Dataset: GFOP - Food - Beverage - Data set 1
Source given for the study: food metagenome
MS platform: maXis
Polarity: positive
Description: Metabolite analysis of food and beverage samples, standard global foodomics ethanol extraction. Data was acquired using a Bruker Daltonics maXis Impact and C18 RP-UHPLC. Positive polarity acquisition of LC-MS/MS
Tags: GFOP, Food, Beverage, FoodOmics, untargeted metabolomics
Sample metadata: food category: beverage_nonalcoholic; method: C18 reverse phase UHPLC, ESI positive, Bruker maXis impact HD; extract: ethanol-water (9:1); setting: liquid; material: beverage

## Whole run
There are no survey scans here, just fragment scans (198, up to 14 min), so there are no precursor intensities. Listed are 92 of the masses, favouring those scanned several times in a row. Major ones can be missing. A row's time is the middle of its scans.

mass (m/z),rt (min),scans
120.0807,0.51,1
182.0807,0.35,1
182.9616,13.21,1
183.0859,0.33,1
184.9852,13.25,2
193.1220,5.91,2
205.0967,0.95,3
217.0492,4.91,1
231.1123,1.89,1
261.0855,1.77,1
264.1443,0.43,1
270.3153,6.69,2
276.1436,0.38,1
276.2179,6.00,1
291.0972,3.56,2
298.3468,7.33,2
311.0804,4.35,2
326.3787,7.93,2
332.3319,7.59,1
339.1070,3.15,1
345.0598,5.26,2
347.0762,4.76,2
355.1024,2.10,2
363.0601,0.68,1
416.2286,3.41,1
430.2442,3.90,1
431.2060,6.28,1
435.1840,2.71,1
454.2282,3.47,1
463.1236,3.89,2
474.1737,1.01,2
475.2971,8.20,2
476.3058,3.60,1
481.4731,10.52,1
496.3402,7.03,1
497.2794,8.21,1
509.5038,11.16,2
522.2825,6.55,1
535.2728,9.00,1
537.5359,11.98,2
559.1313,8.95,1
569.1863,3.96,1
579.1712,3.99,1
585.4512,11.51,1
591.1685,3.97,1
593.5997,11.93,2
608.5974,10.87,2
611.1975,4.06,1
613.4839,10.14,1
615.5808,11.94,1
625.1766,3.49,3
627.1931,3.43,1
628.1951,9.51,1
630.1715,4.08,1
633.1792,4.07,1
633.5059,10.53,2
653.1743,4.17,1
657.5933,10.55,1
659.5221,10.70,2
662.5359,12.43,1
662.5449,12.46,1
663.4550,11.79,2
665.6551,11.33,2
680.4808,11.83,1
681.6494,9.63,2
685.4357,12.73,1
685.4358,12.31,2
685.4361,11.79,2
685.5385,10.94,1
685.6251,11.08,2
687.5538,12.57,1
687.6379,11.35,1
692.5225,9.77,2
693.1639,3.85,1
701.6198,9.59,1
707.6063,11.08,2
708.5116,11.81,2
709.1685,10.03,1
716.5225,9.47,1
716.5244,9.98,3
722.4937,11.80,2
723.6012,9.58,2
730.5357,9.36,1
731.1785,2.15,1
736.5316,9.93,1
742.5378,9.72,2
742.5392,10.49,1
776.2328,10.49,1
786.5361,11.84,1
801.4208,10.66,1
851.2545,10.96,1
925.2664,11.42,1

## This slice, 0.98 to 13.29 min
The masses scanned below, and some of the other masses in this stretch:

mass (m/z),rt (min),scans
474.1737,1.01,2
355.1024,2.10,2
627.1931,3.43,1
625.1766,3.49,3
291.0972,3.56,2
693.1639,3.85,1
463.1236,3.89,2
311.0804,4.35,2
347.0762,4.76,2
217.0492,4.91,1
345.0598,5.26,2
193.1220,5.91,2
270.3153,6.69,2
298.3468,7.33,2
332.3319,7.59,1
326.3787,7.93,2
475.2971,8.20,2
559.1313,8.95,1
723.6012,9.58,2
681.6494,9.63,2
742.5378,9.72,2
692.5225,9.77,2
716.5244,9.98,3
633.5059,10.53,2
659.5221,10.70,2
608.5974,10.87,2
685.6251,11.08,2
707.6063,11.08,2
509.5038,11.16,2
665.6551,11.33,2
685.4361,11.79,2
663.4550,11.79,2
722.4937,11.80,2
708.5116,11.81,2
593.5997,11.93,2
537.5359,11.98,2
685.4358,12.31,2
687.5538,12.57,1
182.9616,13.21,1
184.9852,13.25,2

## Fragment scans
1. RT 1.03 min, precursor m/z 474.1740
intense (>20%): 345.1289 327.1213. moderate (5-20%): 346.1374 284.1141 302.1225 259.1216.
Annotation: Likely Folinic acid, Nc1nc(=O)c2c([nH]1)NCC(CNc1ccc(C(=O)NC(CCC(=O)O)C(=O)O)cc1)N2C=O (C20H23N7O7, [M+H]+). Confidence 0.74. Class: Carboxylic acids and derivatives.
Possible structures for C20H23N7O7 [M+H]+ (probability): Folinic acid, Nc1nc(=O)c2c([nH]1)NCC(CNc1ccc(C(=O)NC(CCC(=O)O)C(=O)O)cc1)N2C=O 74%; CN1C(=O)c2nc(N)nc(=O)n2CC1CNc1ccc(C(=O)NC(CCC(=O)O)C(=O)O)cc1 5%; 10-Formyltetrahydrofolate, Nc1nc2c(c(=O)[nH]1)NC(CN(C=O)c1ccc(C(=O)NC(CCC(=O)O)C(=O)O)cc1)CN2 3%; not listed 18%
Peak formulas, by exact mass: 345.1289 C15H17N6O4+

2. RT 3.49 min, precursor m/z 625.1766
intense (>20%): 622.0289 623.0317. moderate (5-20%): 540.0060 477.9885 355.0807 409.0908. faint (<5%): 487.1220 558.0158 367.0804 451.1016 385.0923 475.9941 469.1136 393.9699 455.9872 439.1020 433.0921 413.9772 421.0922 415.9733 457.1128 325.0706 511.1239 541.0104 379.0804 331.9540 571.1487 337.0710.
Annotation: The ion is C28H33O16+. Some main peaks are unassigned, so the spectrum may be mixed.

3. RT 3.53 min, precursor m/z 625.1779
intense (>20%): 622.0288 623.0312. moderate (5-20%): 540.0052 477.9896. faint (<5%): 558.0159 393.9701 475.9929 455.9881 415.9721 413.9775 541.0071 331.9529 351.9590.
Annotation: The ion is C28H33O16+. Some main peaks are unassigned, so the spectrum may be mixed.

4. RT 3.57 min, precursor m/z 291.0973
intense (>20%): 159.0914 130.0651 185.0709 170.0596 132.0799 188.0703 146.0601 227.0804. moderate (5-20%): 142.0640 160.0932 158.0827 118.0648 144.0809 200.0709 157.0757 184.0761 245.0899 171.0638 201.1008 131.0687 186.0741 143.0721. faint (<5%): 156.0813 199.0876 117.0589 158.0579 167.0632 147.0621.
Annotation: [M+H]+ of C14H14N2O5; best candidate, uncertain: Malonyltryptophan, O=C(O)CC(=O)NC(Cc1c[nH]c2ccccc12)C(=O)O. Confidence 0.66. Class: Carboxylic acids and derivatives.
Possible structures for C14H14N2O5 [M+H]+ (probability): Malonyltryptophan, O=C(O)CC(=O)NC(Cc1c[nH]c2ccccc12)C(=O)O 66%; not listed 34%
Peak formulas, by exact mass: 227.0804 C13H11N2O2+ (loss of CH2O2 + H2O); 201.1008 C12H13N2O+ (loss of C2H2O4); 200.0709 C12H10NO2+ (loss of C2H5NO3); 188.0703 C11H10NO2+; 185.0709 C11H9N2O+; 184.0761 C12H10NO+; 170.0596 C11H8NO+; 159.0914 C10H11N2+; 158.0827 C10H10N2+•; 157.0757 C10H9N2+; 156.0813 C11H10N+; 146.0601 C9H8NO+; 144.0809 C10H10N+; 142.0640 C10H8N+; 132.0799 C9H10N+; 130.0651 C9H8N+; 118.0648 C8H8N+

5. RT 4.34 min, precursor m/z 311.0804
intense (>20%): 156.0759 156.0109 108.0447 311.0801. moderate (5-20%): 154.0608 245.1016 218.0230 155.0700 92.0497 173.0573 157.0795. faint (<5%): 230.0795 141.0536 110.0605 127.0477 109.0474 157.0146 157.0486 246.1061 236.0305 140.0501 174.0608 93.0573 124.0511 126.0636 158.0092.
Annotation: Likely Sulfadimethoxine, COc1cc(NS(=O)(=O)c2ccc(N)cc2)nc(OC)n1 (C12H14N4O4S, [M+H]+). Confidence 0.79. Class: Benzene and substituted derivatives.
Possible structures for C12H14N4O4S [M+H]+ (probability): Sulfadimethoxine, COc1cc(NS(=O)(=O)c2ccc(N)cc2)nc(OC)n1 79%; sulphamoprine, COc1cc(OC)nc(NS(=O)(=O)c2ccc(N)cc2)n1 9%; Sulfadoxine, COc1ncnc(NS(=O)(=O)c2ccc(N)cc2)c1OC 5%; not listed 7%
Peak formulas, by exact mass: 311.0801 precursor; 245.1016 C12H13N4O2+ (loss of H2O2S); 218.0230 C6H8N3O4S+ (piece *S(=O)(=O)Nc1cc(OC)nc(OC)n1); 156.0759 C6H10N3O2+ (piece *Nc1cc(OC)nc(OC)n1); 156.0109 C6H6NO2S+ (piece *S(=O)(=O)c1ccc(N)cc1); 155.0700 C8H11O3+; 154.0608 C6H8N3O2+ (piece *Nc1cc(OC)nc(OC)n1); 108.0447 C6H6NO+; 92.0497 C6H6N+ (piece *c1ccc(N)cc1)

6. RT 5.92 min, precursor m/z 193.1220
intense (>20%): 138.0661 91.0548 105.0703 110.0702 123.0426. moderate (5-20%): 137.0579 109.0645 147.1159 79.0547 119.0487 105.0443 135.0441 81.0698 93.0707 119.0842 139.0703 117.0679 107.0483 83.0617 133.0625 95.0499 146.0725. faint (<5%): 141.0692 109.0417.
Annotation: The ion is C12H17O2+. Confidence 0.99.
Possible structures for C12H16O2 [M+H]+ (probability): ibufenac, CC(C)Cc1ccc(CC(=O)O)cc1 23%; 4-pentylbenzoic acid, CCCCCc1ccc(C(=O)O)cc1 12%; not listed 65%
Peak formulas, by exact mass: 147.1159 C11H15+ (loss of CH2O2); 141.0692 C11H9+; 135.0441 C8H7O2+ (loss of C4H10); 119.0487 C8H7O+ (loss of C4H10O); 109.0645 C7H9O+ (loss of C5H8O); 107.0483 C7H7O+ (loss of C5H10O); 105.0703 C8H9+ (loss of C4H8O2); 95.0499 C6H7O+ (loss of C6H10O); 93.0707 C7H9+; 91.0548 C7H7+; 81.0698 C6H9+; 79.0547 C6H7+

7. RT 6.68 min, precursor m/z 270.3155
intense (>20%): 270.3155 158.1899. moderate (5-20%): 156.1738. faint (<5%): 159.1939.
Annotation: Likely Dimethyldioctylammonium, CCCCCCCC[N+](C)(C)CCCCCCCC (C18H40N, [M]+). Confidence 0.83.
Possible structures for C18H40N [M]+ (probability): Dimethyldioctylammonium, CCCCCCCC[N+](C)(C)CCCCCCCC 83%; not listed 17%
Peak formulas, by exact mass: 270.3155 precursor; 158.1899 C10H24N+; 156.1738 C10H22N+

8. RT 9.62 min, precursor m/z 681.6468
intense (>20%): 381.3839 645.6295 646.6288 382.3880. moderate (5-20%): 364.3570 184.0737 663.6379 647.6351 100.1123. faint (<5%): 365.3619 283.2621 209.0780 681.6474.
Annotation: Tentatively CCCCCCC(O)CCCCCCCCCCC(=O)NCCCCCCNC(=O)CCCCCCCCCCC(O)CCCCCC or a related isomer (C42H84N2O4, [M+H]+). Confidence 0.51. Class: Fatty Acyls.
Peak formulas, by exact mass: 681.6474 precursor; 663.6379 C42H83N2O3+ (loss of H2O); 645.6295 C42H81N2O2+ (loss of 2 H2O); 381.3839 C24H49N2O+; 364.3570 C24H46NO+; 100.1123 C6H14N+

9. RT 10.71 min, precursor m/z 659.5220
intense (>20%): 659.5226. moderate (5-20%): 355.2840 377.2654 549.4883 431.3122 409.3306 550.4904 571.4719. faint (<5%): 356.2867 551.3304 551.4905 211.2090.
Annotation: Best ion formula, uncertain: C39H72NaO6+.
Peak formulas, by exact mass: 659.5226 precursor; 431.3122 C25H44NaO4+; 377.2654 C21H38NaO4+

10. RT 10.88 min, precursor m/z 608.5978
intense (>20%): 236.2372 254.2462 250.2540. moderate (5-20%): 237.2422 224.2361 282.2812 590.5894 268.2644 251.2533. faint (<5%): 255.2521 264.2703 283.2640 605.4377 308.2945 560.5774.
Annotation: Tentatively the lipid Cer 39:1;O2 (C39H77NO3, [M+H]+). Confidence 0.66.
Peak formulas, by exact mass: 590.5894 C39H76NO2+ (loss of H2O); 283.2640 C18H35O2+; 268.2644 C17H34NO+; 254.2462 C16H32NO+; 250.2540 C17H32N+; 236.2372 C16H30N+; 224.2361 C15H30N+

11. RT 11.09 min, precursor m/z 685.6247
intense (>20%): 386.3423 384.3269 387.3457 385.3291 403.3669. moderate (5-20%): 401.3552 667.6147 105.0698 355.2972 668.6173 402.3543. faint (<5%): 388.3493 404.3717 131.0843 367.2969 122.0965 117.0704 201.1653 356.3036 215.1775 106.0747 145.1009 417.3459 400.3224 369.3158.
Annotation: Best ion formula, uncertain: C44H81N2O3+. Confidence 0.59.
Possible structures for C44H80N2O3 [M+H]+ (probability): CCCCCCCCCCCCCCCCCC(=O)NCc1cccc(CNC(=O)CCCCCCCCCCC(O)CCCCCC)c1 26%; not listed 74%
Peak formulas, by exact mass: 667.6147 C44H79N2O2+ (loss of H2O); 403.3669 C26H47N2O+; 386.3423 C26H44NO+; 384.3269 C26H42NO+; 105.0698 C8H9+

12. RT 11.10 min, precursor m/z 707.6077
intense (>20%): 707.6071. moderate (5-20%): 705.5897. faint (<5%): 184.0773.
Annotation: Best ion formula, uncertain: C44H84ClN2S+. This scan alone may not settle the call.

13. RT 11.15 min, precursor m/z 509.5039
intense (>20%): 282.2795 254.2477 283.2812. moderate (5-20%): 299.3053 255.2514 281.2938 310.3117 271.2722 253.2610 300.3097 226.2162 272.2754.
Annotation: Tentatively N-[2-(tetradecanoylamino)ethyl]hexadecanamide, CCCCCCCCCCCCCCCC(=O)NCCNC(=O)CCCCCCCCCCCCC or a related isomer (C32H64N2O2, [M+H]+). Confidence 0.50.
Peak formulas, by exact mass: 310.3117 C20H40NO+; 299.3053 C18H39N2O+; 282.2795 C18H36NO+; 281.2938 C18H37N2+; 271.2722 C16H35N2O+; 254.2477 C16H32NO+; 226.2162 C14H28NO+

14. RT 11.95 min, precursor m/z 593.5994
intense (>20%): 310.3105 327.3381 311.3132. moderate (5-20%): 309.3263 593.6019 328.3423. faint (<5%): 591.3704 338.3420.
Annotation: [M+H]+ of C38H76N2O2; probably CCCCCCCCCCCCCCCCCC(=O)NCCNC(=O)CCCCCCCCCCCCCCCCC or a near isomer. Confidence 0.75.
Peak formulas, by exact mass: 593.6019 precursor; 327.3381 C20H43N2O+; 310.3105 C20H40NO+; 309.3263 C20H41N2+

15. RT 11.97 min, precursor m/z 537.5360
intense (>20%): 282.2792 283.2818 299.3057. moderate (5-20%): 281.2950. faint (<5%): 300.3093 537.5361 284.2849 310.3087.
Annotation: Tentatively N-[2-(hexadecanoylamino)ethyl]hexadecanamide, CCCCCCCCCCCCCCCC(=O)NCCNC(=O)CCCCCCCCCCCCCCC or a related isomer (C34H68N2O2, [M+H]+). Confidence 0.68. Class: Fatty Acyls.
Peak formulas, by exact mass: 537.5361 precursor; 299.3057 C18H39N2O+; 282.2792 C18H36NO+; 281.2950 C18H37N2+

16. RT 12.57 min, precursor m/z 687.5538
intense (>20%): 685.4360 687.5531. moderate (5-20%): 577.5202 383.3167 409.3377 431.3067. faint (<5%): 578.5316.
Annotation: The ion is C41H76NaO6+. This scan alone may not settle the call.

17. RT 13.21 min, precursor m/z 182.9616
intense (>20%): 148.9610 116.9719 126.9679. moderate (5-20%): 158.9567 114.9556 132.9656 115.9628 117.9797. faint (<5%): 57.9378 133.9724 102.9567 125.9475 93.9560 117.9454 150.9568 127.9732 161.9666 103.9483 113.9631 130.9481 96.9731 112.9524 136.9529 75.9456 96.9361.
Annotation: Likely inorganic or metal-containing ion. Confidence 0.80.

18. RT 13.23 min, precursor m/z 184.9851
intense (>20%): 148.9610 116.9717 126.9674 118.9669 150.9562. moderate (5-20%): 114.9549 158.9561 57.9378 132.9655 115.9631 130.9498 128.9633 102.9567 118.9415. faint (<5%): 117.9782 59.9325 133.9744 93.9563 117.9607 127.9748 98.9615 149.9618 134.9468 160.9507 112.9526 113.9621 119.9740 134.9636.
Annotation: Likely inorganic or metal-containing ion. Confidence 0.80.

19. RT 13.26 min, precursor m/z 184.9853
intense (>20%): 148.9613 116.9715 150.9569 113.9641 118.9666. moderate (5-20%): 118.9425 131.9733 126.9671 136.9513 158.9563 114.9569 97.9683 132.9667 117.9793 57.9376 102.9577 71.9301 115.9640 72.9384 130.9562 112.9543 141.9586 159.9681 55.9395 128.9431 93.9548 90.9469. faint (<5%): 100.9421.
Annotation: Likely inorganic or metal-containing ion. Confidence 0.80.

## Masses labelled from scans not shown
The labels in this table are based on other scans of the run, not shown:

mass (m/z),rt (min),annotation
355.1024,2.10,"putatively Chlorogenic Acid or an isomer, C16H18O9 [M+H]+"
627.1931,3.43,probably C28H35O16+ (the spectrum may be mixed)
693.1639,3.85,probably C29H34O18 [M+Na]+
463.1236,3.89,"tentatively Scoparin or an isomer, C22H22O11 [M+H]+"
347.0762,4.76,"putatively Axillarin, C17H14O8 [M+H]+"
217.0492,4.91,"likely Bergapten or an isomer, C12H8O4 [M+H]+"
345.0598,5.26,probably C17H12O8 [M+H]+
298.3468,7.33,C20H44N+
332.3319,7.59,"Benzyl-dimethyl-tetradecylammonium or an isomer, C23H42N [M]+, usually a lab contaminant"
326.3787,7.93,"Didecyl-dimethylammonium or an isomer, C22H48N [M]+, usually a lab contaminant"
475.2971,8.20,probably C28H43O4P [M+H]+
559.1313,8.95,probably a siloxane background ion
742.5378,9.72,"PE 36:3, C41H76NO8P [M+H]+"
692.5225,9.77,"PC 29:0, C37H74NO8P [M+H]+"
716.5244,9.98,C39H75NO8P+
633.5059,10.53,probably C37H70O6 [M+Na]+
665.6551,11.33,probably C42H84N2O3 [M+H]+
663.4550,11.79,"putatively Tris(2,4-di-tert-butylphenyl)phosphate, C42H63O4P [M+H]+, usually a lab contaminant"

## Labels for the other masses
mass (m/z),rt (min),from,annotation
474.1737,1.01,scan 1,"likely Folinic acid, C20H23N7O7 [M+H]+"
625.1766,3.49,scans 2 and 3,probably C28H33O16+ (the spectrum may be mixed)
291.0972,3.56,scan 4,"tentatively Malonyltryptophan, C14H14N2O5 [M+H]+"
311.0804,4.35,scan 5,"likely Sulfadimethoxine, C12H14N4O4S [M+H]+, often an added standard"
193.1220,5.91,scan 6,C12H17O2+
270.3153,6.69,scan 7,"likely Dimethyldioctylammonium, C18H40N [M]+, usually a lab contaminant"
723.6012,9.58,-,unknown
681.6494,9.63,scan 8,"tentatively CCCCCCC(O)CCCCCCCCCCC(=O)NCCCCCCNC(=O)CCCCCCCCCCC(O)CCCCCC or an isomer, C42H84N2O4 [M+H]+, usually a lab contaminant"
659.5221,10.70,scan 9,tentatively C39H72NaO6+
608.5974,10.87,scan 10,"tentatively Cer 39:1;O2, C39H77NO3 [M+H]+"
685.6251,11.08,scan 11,tentatively C44H81N2O3+
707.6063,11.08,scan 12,tentatively C44H84ClN2S+
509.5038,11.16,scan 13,"tentatively N-[2-(tetradecanoylamino)ethyl]hexadecanamide or an isomer, C32H64N2O2 [M+H]+, usually a lab contaminant"
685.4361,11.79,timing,"probably [M+Na]+ of the molecule that gives 663.4550 (putatively Tris(2,4-di-tert-butylphenyl)phosphate), usually a lab contaminant"
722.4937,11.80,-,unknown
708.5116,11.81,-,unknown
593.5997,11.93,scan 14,"likely CCCCCCCCCCCCCCCCCC(=O)NCCNC(=O)CCCCCCCCCCCCCCCCC or an isomer, C38H76N2O2 [M+H]+, usually a lab contaminant"
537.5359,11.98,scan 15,"tentatively N-[2-(hexadecanoylamino)ethyl]hexadecanamide or an isomer, C34H68N2O2 [M+H]+, usually a lab contaminant"
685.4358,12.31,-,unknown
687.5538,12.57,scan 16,probably C41H76NaO6+
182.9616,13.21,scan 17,probably an inorganic or metal-containing ion
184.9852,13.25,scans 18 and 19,probably an inorganic or metal-containing ion

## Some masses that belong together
- At 11.79 min, 2 masses probably come from one molecule, putatively Tris(2,4-di-tert-butylphenyl)phosphate (C42H63O4P), usually a lab contaminant: 663.4550 [M+H]+ and 685.4361 [M+Na]+.